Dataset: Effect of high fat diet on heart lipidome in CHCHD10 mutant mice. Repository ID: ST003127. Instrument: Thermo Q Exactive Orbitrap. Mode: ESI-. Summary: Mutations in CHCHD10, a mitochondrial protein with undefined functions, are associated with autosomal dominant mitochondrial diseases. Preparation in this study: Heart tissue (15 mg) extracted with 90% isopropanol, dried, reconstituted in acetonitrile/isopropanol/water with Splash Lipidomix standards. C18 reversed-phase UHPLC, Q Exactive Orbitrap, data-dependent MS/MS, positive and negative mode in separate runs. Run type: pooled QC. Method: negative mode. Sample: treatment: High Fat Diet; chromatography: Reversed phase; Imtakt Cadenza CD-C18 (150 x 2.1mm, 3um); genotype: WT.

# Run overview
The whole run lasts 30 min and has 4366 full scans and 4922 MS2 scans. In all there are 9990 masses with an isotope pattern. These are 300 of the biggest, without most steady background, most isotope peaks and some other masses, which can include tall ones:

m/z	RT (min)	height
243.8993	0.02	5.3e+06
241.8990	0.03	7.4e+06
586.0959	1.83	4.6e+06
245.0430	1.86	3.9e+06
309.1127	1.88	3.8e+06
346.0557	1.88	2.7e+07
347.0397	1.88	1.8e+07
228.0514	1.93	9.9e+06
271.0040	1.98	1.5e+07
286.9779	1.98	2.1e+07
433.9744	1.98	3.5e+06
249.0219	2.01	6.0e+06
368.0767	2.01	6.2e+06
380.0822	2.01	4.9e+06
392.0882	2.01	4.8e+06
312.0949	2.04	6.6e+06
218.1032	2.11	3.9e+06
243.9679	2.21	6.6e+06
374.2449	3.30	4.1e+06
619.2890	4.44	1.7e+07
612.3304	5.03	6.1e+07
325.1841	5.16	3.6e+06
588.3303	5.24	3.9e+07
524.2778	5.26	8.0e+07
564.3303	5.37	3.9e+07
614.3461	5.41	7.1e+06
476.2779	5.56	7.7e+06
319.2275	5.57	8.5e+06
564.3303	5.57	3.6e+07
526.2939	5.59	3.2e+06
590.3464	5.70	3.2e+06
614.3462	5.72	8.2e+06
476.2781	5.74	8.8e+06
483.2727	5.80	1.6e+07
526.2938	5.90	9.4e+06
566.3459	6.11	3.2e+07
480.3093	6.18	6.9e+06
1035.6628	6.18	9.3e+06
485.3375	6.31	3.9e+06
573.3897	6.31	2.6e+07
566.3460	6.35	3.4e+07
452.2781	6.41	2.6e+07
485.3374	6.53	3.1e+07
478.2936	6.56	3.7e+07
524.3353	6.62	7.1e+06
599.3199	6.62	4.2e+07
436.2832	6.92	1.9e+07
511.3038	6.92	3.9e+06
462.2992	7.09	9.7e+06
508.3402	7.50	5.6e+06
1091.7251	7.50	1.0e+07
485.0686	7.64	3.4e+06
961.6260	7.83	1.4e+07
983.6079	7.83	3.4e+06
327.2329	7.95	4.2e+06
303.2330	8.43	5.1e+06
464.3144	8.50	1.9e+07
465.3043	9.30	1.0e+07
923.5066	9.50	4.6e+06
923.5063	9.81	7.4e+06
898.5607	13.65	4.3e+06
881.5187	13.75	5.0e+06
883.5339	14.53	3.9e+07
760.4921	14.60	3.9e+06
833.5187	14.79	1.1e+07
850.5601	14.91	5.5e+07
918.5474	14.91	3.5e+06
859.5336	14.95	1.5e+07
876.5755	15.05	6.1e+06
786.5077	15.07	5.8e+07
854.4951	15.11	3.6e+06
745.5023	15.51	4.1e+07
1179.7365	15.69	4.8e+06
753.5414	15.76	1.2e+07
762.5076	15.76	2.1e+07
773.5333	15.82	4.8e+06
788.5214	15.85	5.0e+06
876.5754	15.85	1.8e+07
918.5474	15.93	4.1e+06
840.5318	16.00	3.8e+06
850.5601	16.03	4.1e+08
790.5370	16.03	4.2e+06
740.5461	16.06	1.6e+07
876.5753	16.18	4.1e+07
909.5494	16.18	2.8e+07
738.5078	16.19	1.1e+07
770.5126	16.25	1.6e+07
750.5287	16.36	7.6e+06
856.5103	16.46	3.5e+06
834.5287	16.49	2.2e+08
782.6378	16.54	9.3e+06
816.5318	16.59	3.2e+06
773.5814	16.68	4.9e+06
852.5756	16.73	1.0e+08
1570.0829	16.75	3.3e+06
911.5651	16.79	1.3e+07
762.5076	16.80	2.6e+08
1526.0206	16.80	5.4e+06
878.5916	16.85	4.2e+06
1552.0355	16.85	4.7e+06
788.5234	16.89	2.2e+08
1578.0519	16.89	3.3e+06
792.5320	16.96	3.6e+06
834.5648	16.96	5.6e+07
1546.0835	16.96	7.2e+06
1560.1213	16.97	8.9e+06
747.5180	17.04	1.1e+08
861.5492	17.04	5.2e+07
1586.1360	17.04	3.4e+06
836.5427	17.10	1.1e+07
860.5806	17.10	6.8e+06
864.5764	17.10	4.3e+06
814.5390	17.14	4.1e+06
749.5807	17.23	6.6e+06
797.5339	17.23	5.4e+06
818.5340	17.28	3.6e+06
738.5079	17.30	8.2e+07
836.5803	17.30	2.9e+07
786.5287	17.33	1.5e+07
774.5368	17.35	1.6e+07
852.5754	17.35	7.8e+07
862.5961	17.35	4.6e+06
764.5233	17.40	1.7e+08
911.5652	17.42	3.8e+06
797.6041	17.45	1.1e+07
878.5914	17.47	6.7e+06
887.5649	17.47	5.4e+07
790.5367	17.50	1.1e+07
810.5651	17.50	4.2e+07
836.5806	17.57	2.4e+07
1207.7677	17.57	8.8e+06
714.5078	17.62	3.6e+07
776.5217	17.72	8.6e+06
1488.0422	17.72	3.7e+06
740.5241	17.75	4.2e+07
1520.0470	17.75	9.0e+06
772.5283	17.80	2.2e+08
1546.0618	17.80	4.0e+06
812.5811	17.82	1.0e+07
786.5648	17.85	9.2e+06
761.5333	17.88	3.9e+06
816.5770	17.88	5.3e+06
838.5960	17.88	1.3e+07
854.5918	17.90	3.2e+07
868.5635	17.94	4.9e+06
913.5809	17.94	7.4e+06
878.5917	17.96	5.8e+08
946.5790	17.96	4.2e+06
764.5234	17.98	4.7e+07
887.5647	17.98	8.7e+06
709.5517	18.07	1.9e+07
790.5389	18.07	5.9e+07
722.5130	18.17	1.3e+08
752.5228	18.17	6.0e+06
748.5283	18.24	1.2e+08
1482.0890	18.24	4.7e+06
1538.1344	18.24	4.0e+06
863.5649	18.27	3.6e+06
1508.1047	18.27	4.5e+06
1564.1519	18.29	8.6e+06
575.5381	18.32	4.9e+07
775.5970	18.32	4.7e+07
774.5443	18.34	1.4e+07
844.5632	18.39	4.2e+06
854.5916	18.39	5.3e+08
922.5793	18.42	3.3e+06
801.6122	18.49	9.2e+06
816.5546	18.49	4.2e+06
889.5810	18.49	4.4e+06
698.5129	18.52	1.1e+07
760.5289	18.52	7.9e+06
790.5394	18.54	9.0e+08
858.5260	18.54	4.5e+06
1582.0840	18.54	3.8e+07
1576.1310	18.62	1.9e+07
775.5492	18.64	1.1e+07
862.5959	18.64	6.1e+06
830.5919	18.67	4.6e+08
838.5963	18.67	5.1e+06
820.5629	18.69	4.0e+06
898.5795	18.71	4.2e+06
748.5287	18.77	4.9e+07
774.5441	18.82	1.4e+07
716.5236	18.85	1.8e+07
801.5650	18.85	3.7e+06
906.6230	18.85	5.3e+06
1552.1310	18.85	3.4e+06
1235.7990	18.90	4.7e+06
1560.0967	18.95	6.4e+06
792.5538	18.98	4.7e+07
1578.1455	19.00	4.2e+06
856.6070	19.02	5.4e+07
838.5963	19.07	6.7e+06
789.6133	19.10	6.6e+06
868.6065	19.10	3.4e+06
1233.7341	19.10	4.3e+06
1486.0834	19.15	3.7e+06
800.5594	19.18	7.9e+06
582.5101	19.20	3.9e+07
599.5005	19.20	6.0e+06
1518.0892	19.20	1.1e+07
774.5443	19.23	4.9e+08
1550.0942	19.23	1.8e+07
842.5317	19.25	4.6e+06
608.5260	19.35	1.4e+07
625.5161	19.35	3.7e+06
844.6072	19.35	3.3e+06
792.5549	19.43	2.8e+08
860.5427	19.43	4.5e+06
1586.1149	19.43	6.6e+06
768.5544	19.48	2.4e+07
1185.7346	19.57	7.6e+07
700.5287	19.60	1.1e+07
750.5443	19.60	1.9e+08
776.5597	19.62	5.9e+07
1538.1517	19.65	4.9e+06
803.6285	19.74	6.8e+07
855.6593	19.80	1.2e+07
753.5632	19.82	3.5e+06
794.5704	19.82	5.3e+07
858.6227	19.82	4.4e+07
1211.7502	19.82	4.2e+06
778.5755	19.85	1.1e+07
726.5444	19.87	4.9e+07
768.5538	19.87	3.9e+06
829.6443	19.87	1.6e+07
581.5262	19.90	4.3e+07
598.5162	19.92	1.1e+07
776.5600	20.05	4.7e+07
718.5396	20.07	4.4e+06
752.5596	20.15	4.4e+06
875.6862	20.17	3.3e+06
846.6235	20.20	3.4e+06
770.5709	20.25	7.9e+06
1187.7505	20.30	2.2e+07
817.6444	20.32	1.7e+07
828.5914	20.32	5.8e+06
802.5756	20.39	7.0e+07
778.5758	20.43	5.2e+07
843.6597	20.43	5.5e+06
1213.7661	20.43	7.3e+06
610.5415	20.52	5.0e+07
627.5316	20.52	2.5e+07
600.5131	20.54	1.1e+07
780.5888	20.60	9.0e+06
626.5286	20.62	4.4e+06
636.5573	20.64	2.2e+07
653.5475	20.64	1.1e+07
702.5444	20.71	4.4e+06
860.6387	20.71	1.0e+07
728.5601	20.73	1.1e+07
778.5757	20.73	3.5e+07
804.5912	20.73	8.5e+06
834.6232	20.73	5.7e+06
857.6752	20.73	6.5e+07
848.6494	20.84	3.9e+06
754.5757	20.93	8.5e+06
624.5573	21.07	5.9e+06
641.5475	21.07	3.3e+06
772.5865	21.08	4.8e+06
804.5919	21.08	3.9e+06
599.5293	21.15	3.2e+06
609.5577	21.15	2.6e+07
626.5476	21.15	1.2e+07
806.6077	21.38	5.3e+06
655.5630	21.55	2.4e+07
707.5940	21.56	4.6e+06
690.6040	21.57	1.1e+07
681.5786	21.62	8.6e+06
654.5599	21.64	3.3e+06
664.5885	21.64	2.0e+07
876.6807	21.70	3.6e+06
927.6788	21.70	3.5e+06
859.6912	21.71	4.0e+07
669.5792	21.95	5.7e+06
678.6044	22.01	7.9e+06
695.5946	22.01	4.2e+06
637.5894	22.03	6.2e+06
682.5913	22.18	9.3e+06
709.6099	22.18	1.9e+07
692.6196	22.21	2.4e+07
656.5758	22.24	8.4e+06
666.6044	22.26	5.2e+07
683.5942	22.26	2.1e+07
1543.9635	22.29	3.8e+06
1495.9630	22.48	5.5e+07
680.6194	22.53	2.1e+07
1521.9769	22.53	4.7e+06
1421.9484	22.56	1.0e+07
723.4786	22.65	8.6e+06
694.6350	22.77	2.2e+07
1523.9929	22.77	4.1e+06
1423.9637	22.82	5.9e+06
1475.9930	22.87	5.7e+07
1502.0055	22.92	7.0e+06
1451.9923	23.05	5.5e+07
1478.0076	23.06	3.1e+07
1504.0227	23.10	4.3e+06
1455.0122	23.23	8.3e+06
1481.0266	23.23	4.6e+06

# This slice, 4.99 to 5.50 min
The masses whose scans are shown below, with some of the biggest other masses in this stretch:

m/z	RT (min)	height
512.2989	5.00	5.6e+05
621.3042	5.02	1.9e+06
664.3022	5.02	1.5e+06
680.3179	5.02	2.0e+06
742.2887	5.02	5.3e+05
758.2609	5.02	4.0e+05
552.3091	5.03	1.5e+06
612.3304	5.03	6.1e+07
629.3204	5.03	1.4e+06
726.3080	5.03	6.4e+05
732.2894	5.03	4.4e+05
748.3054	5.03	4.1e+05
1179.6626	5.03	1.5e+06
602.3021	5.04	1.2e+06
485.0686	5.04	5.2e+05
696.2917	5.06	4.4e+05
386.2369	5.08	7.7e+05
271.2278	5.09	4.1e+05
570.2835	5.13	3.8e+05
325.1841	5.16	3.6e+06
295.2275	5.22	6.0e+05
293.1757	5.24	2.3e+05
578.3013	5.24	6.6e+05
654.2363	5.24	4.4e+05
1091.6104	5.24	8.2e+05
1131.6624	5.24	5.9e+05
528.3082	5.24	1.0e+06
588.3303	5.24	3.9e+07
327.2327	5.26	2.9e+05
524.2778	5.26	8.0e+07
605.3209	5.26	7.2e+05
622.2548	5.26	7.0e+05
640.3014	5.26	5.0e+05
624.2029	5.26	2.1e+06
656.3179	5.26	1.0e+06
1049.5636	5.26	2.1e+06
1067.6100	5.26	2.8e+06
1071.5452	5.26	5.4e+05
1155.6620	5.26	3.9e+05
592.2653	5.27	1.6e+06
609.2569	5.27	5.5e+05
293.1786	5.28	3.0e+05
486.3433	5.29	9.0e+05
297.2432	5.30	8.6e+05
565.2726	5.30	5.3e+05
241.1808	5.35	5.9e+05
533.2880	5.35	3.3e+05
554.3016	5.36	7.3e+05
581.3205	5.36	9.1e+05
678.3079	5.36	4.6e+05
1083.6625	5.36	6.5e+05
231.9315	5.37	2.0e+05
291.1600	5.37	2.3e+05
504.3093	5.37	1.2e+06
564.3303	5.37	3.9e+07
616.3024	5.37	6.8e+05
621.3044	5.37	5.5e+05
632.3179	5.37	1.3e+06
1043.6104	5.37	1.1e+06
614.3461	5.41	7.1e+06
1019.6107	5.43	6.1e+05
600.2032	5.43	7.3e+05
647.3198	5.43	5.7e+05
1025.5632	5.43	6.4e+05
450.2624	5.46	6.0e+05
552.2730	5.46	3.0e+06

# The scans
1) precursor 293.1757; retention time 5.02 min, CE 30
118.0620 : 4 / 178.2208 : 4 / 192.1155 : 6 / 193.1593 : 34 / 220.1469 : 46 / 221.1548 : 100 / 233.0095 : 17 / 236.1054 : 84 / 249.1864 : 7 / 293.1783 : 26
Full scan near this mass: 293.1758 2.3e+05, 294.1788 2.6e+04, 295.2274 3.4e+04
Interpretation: Composition C17H25O4-; not identified further. Confidence 1.00. Class: Prenol lipids.

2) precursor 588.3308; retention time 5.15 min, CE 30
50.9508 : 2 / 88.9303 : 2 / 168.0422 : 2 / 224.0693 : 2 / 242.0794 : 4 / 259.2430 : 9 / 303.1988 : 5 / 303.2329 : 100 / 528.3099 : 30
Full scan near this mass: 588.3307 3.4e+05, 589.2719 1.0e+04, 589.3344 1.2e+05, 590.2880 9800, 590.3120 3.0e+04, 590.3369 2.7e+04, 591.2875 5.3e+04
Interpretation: Fragments are those of a lysophosphatidylcholine. Mass fits LPC 20:4, C28H50NO7P, as [M+HCOO]-.

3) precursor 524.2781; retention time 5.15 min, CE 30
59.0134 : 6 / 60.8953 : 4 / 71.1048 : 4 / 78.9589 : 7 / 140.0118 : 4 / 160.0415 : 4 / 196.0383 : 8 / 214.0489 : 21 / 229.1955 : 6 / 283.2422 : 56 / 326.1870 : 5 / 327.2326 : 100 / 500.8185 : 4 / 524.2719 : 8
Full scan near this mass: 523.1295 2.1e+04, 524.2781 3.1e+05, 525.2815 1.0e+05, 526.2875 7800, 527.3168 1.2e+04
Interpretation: LPE 22:6, C27H44NO7P, [M-H]-; lysophosphatidylethanolamine by its class-specific fragments.

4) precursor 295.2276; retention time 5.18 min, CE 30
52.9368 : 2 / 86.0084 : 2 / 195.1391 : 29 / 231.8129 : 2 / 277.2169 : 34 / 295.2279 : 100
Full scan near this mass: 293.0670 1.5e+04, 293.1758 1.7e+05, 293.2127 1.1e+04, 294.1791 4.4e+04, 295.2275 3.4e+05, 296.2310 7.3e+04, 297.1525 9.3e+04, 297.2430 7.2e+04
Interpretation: Losses from the precursor: H2O to 277.2169. Likely the lipid FA 18:2;O (C18H32O3, [M-H]-). Confidence 0.81.

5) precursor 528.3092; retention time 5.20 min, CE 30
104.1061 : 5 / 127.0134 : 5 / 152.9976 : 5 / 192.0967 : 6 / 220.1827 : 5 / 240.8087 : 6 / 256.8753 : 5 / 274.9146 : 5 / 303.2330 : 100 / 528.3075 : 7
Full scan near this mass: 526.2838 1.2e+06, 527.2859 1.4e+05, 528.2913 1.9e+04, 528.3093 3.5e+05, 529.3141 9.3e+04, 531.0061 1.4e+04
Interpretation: Comes out with scan 2, whose fragments include this mass, so it may be a piece broken off in the ion source. From this scan alone: Composition C27H47NO7P-; not identified further. Another ion of the same compound would help confirm this. Confidence 0.98.

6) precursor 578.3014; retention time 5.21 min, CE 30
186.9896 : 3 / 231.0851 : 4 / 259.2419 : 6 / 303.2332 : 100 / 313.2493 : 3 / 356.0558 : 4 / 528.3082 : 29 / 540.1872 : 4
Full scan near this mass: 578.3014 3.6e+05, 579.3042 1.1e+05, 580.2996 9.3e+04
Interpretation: Comes out with scan 2, and the two masses fit one molecule, C28H50NO7P, as [M+HCOO]- there and [M+Cl]- here. That would make the ion C28H50ClNO7P-.

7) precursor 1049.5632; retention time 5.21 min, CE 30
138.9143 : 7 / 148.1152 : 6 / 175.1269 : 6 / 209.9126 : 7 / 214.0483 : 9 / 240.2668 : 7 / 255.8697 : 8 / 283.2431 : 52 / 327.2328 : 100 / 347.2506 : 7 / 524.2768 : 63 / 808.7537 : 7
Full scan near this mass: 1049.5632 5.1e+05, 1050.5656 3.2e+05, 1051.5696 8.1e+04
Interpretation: Comes out with scan 3, and the two masses fit one molecule, C27H44NO7P, as [M-H]- there and [2M-H]- here. So this ion is probably C54H87N2O14P2-.

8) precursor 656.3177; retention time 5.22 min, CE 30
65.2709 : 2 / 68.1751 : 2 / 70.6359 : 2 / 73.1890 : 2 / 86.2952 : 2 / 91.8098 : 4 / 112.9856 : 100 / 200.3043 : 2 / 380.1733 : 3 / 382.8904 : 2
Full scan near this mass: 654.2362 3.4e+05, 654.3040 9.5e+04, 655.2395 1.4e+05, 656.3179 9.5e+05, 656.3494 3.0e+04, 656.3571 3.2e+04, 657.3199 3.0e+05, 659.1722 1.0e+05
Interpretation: Appears at about the same time as scan 2, and the two masses fit one molecule, C28H50NO7P, as [M+HCOO]- there and [M+HCOO+HCOONa]- here. So this ion is probably C30H52NNaO11P-.

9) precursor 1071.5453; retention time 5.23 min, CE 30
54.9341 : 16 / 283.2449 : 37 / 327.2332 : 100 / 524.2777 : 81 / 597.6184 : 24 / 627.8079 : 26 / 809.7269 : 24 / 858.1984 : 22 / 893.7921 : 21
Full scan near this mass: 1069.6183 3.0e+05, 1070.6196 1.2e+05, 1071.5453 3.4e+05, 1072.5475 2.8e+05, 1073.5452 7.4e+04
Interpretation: Appears at about the same time as scan 3, and the two masses fit one molecule, C27H44NO7P, as [M-H]- there and [2M+Na-2H]- here. The ion is then C54H86N2NaO14P2-.

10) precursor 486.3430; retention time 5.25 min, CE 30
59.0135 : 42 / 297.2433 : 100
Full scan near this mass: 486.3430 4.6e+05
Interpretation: Tentative composition C26H48NO7-. Confidence 0.72.

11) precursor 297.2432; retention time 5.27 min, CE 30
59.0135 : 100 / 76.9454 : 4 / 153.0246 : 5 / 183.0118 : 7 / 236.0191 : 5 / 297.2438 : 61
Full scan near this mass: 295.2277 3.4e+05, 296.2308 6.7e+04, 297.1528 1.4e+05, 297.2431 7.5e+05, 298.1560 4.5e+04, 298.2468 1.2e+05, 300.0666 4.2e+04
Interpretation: Elutes with scan 10, whose fragments include this mass, so it may be a piece broken off in the ion source. From this scan alone: C18H33O3-; most likely C18H34O3 as [M-H]-. No structure assigned. Confidence 0.74.

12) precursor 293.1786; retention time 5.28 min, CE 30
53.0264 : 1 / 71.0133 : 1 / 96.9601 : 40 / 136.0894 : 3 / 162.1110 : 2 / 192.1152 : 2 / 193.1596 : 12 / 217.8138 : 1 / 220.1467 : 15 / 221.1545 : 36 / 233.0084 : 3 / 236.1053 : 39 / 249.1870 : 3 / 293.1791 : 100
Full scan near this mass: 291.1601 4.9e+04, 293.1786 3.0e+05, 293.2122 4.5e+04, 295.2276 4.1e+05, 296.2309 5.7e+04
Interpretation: Neutral formula C14H30O4S ([M-H]-); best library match Myristyl sulfate, SMILES CCCCCCCCCCCCCCOS(=O)(=O)O. Branching and double-bond position are not determined by this spectrum. Class: Organic acids and derivatives / Organic sulfuric acids and derivatives.

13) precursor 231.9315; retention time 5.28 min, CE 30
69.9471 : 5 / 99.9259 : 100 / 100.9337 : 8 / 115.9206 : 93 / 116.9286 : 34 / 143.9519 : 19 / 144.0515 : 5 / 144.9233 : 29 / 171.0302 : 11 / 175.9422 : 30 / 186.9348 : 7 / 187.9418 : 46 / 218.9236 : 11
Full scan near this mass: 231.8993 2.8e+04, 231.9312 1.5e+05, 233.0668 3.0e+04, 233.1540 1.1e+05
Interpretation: Likely inorganic or metal-containing ion. Confidence 0.80.

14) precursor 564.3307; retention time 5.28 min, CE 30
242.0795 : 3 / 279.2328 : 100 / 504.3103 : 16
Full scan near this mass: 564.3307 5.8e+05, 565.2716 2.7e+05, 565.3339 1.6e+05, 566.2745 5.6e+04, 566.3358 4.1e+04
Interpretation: C27H51NO9P-; most likely C26H50NO7P as [M+HCOO]-. No structure assigned. Confidence 1.00. Class: Glycerophospholipids.

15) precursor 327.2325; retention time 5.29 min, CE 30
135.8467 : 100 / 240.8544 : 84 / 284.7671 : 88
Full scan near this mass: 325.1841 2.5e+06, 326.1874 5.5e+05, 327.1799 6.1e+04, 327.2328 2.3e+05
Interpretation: Composition C22H31O2-; not identified further. Possibly formed in the source.

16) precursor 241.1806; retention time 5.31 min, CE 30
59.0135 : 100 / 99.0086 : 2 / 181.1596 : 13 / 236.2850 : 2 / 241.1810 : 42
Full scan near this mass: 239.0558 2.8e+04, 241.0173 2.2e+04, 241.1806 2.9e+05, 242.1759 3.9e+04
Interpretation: Composition C14H25O3-; not identified further. Confidence 0.97.

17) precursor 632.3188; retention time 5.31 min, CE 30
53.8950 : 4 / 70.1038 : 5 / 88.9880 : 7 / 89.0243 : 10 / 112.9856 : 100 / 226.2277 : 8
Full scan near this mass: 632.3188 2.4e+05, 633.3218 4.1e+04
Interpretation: Comes out with scan 14, and together they fit one molecule, C26H50NO7P, as [M+HCOO]- there and [M+HCOO+HCOONa]- here. The ion is then C28H52NNaO11P-.

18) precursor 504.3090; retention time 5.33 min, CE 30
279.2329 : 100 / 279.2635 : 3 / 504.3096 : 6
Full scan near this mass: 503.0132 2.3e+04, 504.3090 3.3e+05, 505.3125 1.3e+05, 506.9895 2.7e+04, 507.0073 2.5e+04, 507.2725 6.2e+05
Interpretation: Elutes with scan 14, which has this ion among its fragments, so it may be a piece formed before the scan. Without that clue: Tentative composition C25H47NO7P-. Confidence 0.50.
Structure candidates for C25H48NO7P [M-H]-, most likely first: CCCCCC=CCC=CCCCCCCCC(=O)OC(CO)COP(=O)(O)OCCN(C)C (0.22); something else (0.78)

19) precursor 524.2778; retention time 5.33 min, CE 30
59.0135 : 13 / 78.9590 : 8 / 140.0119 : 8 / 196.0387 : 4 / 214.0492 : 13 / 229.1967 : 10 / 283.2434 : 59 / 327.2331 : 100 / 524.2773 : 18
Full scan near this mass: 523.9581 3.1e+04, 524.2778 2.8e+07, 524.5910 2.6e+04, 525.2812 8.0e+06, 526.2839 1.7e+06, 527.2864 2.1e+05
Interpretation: lysophosphatidylethanolamine; LPE 22:6; C27H44NO7P; [M-H]-. The chain is known only by its carbons and double bonds.

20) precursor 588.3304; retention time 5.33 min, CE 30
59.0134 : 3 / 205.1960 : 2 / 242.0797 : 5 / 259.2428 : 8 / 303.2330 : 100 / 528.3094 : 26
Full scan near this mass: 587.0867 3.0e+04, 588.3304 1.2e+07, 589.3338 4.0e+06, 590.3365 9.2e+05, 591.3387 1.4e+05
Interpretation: Level 3: LPC 20:4 | C28H50NO7P | [M+HCOO]-.

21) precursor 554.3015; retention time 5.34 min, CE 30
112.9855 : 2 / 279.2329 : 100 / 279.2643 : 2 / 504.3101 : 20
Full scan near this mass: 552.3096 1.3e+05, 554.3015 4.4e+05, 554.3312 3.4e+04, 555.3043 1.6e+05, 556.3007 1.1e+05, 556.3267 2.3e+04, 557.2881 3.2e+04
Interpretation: Comes out with scan 14, and together they fit one molecule, C26H50NO7P, as [M+HCOO]- there and [M+Cl]- here. A weak lead: LPC 18:2, C26H50NO7P, [M+Cl]-. Confidence 0.69.

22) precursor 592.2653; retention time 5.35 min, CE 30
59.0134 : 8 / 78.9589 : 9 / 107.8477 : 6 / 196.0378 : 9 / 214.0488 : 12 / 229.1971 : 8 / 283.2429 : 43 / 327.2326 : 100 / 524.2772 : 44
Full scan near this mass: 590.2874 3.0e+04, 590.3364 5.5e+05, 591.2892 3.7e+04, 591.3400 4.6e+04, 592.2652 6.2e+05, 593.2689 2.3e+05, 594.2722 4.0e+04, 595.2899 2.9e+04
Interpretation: This mass peaks at the same time as that of scan 3, and together they fit one molecule, C27H44NO7P, as [M-H]- there and [M-H+HCOONa]- here. A weak lead: LPE 22:6, C27H44NO7P, [M-H+HCOONa]-. Another ion of the same compound would help confirm this. Confidence 0.69.

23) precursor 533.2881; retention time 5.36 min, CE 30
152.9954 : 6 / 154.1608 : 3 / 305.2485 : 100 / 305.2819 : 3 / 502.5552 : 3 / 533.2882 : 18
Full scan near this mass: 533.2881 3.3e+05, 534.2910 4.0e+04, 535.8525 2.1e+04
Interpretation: Tentative composition C26H46O9P-. Confidence 0.68.

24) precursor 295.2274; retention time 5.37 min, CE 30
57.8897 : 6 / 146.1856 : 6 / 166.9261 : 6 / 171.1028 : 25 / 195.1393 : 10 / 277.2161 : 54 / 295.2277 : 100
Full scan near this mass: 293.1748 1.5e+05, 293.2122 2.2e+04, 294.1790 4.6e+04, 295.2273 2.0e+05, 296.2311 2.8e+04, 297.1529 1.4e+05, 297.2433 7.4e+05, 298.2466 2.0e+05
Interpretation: Losses from the precursor: H2O to 277.2161. A weak lead: FA 18:2;O, C18H32O3, [M-H]-.

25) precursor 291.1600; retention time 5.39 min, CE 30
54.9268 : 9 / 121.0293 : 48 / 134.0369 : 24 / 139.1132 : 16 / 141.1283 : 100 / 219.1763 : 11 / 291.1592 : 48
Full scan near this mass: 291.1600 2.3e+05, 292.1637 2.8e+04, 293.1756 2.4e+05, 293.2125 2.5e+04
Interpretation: [M-H]- of C17H24O4; a weak lead is 2-nonoxycarbonylbenzoic acid, CCCCCCCCCOC(=O)c1ccccc1C(=O)O or something close to it. Confidence 0.52. Class: Benzene and substituted derivatives.
Structure candidates for C17H24O4 [M-H]-, most likely first: 2-nonoxycarbonylbenzoic acid, CCCCCCCCCOC(=O)c1ccccc1C(=O)O (0.27); monoisononyl phthalate, CC(C)CCCCCCOC(=O)c1ccccc1C(=O)O (0.20); something else (0.53)

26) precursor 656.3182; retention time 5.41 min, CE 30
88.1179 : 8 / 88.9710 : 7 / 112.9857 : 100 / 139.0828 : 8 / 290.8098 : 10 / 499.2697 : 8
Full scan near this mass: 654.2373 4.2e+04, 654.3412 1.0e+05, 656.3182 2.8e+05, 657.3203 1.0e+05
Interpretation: This mass peaks at the same time as that of scan 2, and the two masses fit one molecule, C28H50NO7P, as [M+HCOO]- there and [M+HCOO+HCOONa]- here. So this ion is probably C30H52NNaO11P-.

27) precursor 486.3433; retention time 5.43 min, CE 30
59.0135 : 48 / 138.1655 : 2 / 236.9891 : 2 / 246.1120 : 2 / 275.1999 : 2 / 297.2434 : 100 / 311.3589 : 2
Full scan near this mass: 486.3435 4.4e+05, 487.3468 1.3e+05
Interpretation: Tentative composition C26H48NO7-. Confidence 0.72.

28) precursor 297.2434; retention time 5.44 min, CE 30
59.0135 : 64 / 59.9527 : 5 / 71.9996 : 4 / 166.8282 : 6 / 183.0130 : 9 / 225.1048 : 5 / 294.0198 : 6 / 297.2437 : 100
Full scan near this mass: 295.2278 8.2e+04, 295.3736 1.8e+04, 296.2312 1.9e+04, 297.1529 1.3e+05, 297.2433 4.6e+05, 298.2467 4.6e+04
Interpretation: Appears at about the same time as scan 10, whose fragments include this mass, so it may be a piece broken off in the ion source. From this scan alone: Tentative composition C18H33O3-. Confidence 0.85.

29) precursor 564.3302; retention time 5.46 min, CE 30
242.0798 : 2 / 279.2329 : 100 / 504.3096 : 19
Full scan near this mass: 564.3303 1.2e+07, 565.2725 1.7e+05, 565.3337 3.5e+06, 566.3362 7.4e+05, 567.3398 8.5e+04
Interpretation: Comes out with scan 21, and the two masses fit one molecule, C26H50NO7P, as [M+Cl]- there and [M+HCOO]- here. Level 3: LPC 18:2 | C26H50NO7P | [M+HCOO]-.

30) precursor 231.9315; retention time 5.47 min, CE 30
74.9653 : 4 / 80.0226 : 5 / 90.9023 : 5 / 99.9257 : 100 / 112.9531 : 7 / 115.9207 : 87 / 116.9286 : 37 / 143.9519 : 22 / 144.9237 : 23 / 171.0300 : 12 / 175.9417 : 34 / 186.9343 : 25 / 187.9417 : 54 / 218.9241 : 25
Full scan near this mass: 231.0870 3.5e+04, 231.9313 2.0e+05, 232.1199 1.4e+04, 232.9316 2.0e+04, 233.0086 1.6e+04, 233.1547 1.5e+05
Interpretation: Likely inorganic or metal-containing ion. Confidence 0.80.

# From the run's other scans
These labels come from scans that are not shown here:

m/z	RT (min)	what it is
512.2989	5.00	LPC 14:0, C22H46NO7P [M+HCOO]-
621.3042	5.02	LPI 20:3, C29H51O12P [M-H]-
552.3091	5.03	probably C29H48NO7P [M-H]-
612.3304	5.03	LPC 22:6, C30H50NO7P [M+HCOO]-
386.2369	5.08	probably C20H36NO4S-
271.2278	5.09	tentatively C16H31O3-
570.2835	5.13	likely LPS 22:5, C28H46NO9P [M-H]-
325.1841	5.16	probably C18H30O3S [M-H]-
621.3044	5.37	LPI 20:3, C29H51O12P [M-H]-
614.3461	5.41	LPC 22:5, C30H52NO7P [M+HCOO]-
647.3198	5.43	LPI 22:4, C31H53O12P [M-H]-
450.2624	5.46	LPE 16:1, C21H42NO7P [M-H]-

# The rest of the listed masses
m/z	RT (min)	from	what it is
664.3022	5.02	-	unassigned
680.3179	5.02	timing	probably [M+HCOO+HCOONa]- of the molecule that gives 612.3304 (LPC 22:6)
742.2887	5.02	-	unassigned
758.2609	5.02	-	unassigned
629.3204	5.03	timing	probably [M+NO3]- of the molecule that gives 612.3304 (LPC 22:6)
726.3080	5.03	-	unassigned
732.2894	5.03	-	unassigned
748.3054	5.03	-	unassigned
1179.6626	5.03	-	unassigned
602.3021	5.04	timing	probably [M+Cl]- of the molecule that gives 612.3304 (LPC 22:6)
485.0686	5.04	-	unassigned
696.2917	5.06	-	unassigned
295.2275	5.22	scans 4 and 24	likely FA 18:2;O, C18H32O3 [M-H]-
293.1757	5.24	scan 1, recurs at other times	C17H25O4- (perhaps background, or a peak's tail)
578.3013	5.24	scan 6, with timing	probably [M+Cl]- of the molecule that gives 588.3303 (LPC 20:4)
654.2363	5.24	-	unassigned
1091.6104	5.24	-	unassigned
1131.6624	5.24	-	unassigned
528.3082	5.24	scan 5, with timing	C27H47NO7P-, probably an in-source fragment of the molecule that gives 588.3303 (LPC 20:4)
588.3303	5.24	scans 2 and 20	LPC 20:4, C28H50NO7P [M+HCOO]-
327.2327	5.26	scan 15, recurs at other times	probably C22H31O2- (perhaps background, or a peak's tail)
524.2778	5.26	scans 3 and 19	LPE 22:6, C27H44NO7P [M-H]-
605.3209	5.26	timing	probably [M+NO3]- of the molecule that gives 588.3303 (LPC 20:4)
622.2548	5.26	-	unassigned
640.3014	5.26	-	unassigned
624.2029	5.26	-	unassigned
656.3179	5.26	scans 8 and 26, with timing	probably [M+HCOO+HCOONa]- of the molecule that gives 588.3303 (LPC 20:4)
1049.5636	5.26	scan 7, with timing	probably [2M-H]- of the molecule that gives 524.2778 (LPE 22:6)
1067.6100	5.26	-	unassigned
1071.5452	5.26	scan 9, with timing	probably [2M+Na-2H]- of the molecule that gives 524.2778 (LPE 22:6)
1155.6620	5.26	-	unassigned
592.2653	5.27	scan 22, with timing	probably [M-H+HCOONa]- of the molecule that gives 524.2778 (LPE 22:6)
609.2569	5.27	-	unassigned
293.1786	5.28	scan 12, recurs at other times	putatively Myristyl sulfate or an isomer, C14H30O4S [M-H]-, usually a lab contaminant (perhaps background, or a peak's tail)
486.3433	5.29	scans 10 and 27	tentatively C26H48NO7-
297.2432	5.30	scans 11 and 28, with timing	C18H33O3-, probably an in-source fragment of the molecule that gives 486.3433 (tentatively C26H48NO7-)
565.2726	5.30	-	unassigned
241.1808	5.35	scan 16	C14H25O3-
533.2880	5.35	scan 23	tentatively C26H46O9P-
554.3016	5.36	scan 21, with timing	probably [M+Cl]- of the molecule that gives 564.3303 (LPC 18:2)
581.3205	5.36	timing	probably [M+NO3]- of the molecule that gives 564.3303 (LPC 18:2)
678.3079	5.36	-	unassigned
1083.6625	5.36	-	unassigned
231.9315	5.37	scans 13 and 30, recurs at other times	probably an inorganic or metal-containing ion (perhaps background, or a peak's tail)
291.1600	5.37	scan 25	tentatively 2-nonoxycarbonylbenzoic acid or an isomer, C17H24O4 [M-H]-, usually a lab contaminant
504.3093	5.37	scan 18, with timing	C25H47NO7P-, probably an in-source fragment of the molecule that gives 564.3303 (LPC 18:2)
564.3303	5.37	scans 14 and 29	LPC 18:2, C26H50NO7P [M+HCOO]-
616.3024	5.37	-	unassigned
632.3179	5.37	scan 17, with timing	probably [M+HCOO+HCOONa]- of the molecule that gives 564.3303 (LPC 18:2)
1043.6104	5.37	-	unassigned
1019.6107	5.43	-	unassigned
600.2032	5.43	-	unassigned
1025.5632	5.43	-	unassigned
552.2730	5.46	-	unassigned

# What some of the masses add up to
- At 5.03 min, 4 masses probably come from one molecule, LPC 22:6 (C30H50NO7P): 612.3304 [M+HCOO]-, 602.3021 [M+Cl]-, 629.3204 [M+NO3]- and 680.3179 [M+HCOO+HCOONa]-.
- At 5.24 min, 5 masses probably come from one molecule, LPC 20:4 (C28H50NO7P): 588.3303 [M+HCOO]-, 578.3013 [M+Cl]-, 605.3209 [M+NO3]-, 656.3179 [M+HCOO+HCOONa]- and 528.3082 fragment.
- At 5.26 min, 4 masses probably come from one molecule, LPE 22:6 (C27H44NO7P): 524.2778 [M-H]-, 592.2653 [M-H+HCOONa]-, 1049.5636 [2M-H]- and 1071.5452 [2M+Na-2H]-.
- At 5.37 min, 5 masses probably come from one molecule, LPC 18:2 (C26H50NO7P): 564.3303 [M+HCOO]-, 554.3016 [M+Cl]-, 581.3205 [M+NO3]-, 632.3179 [M+HCOO+HCOONa]- and 504.3093 fragment.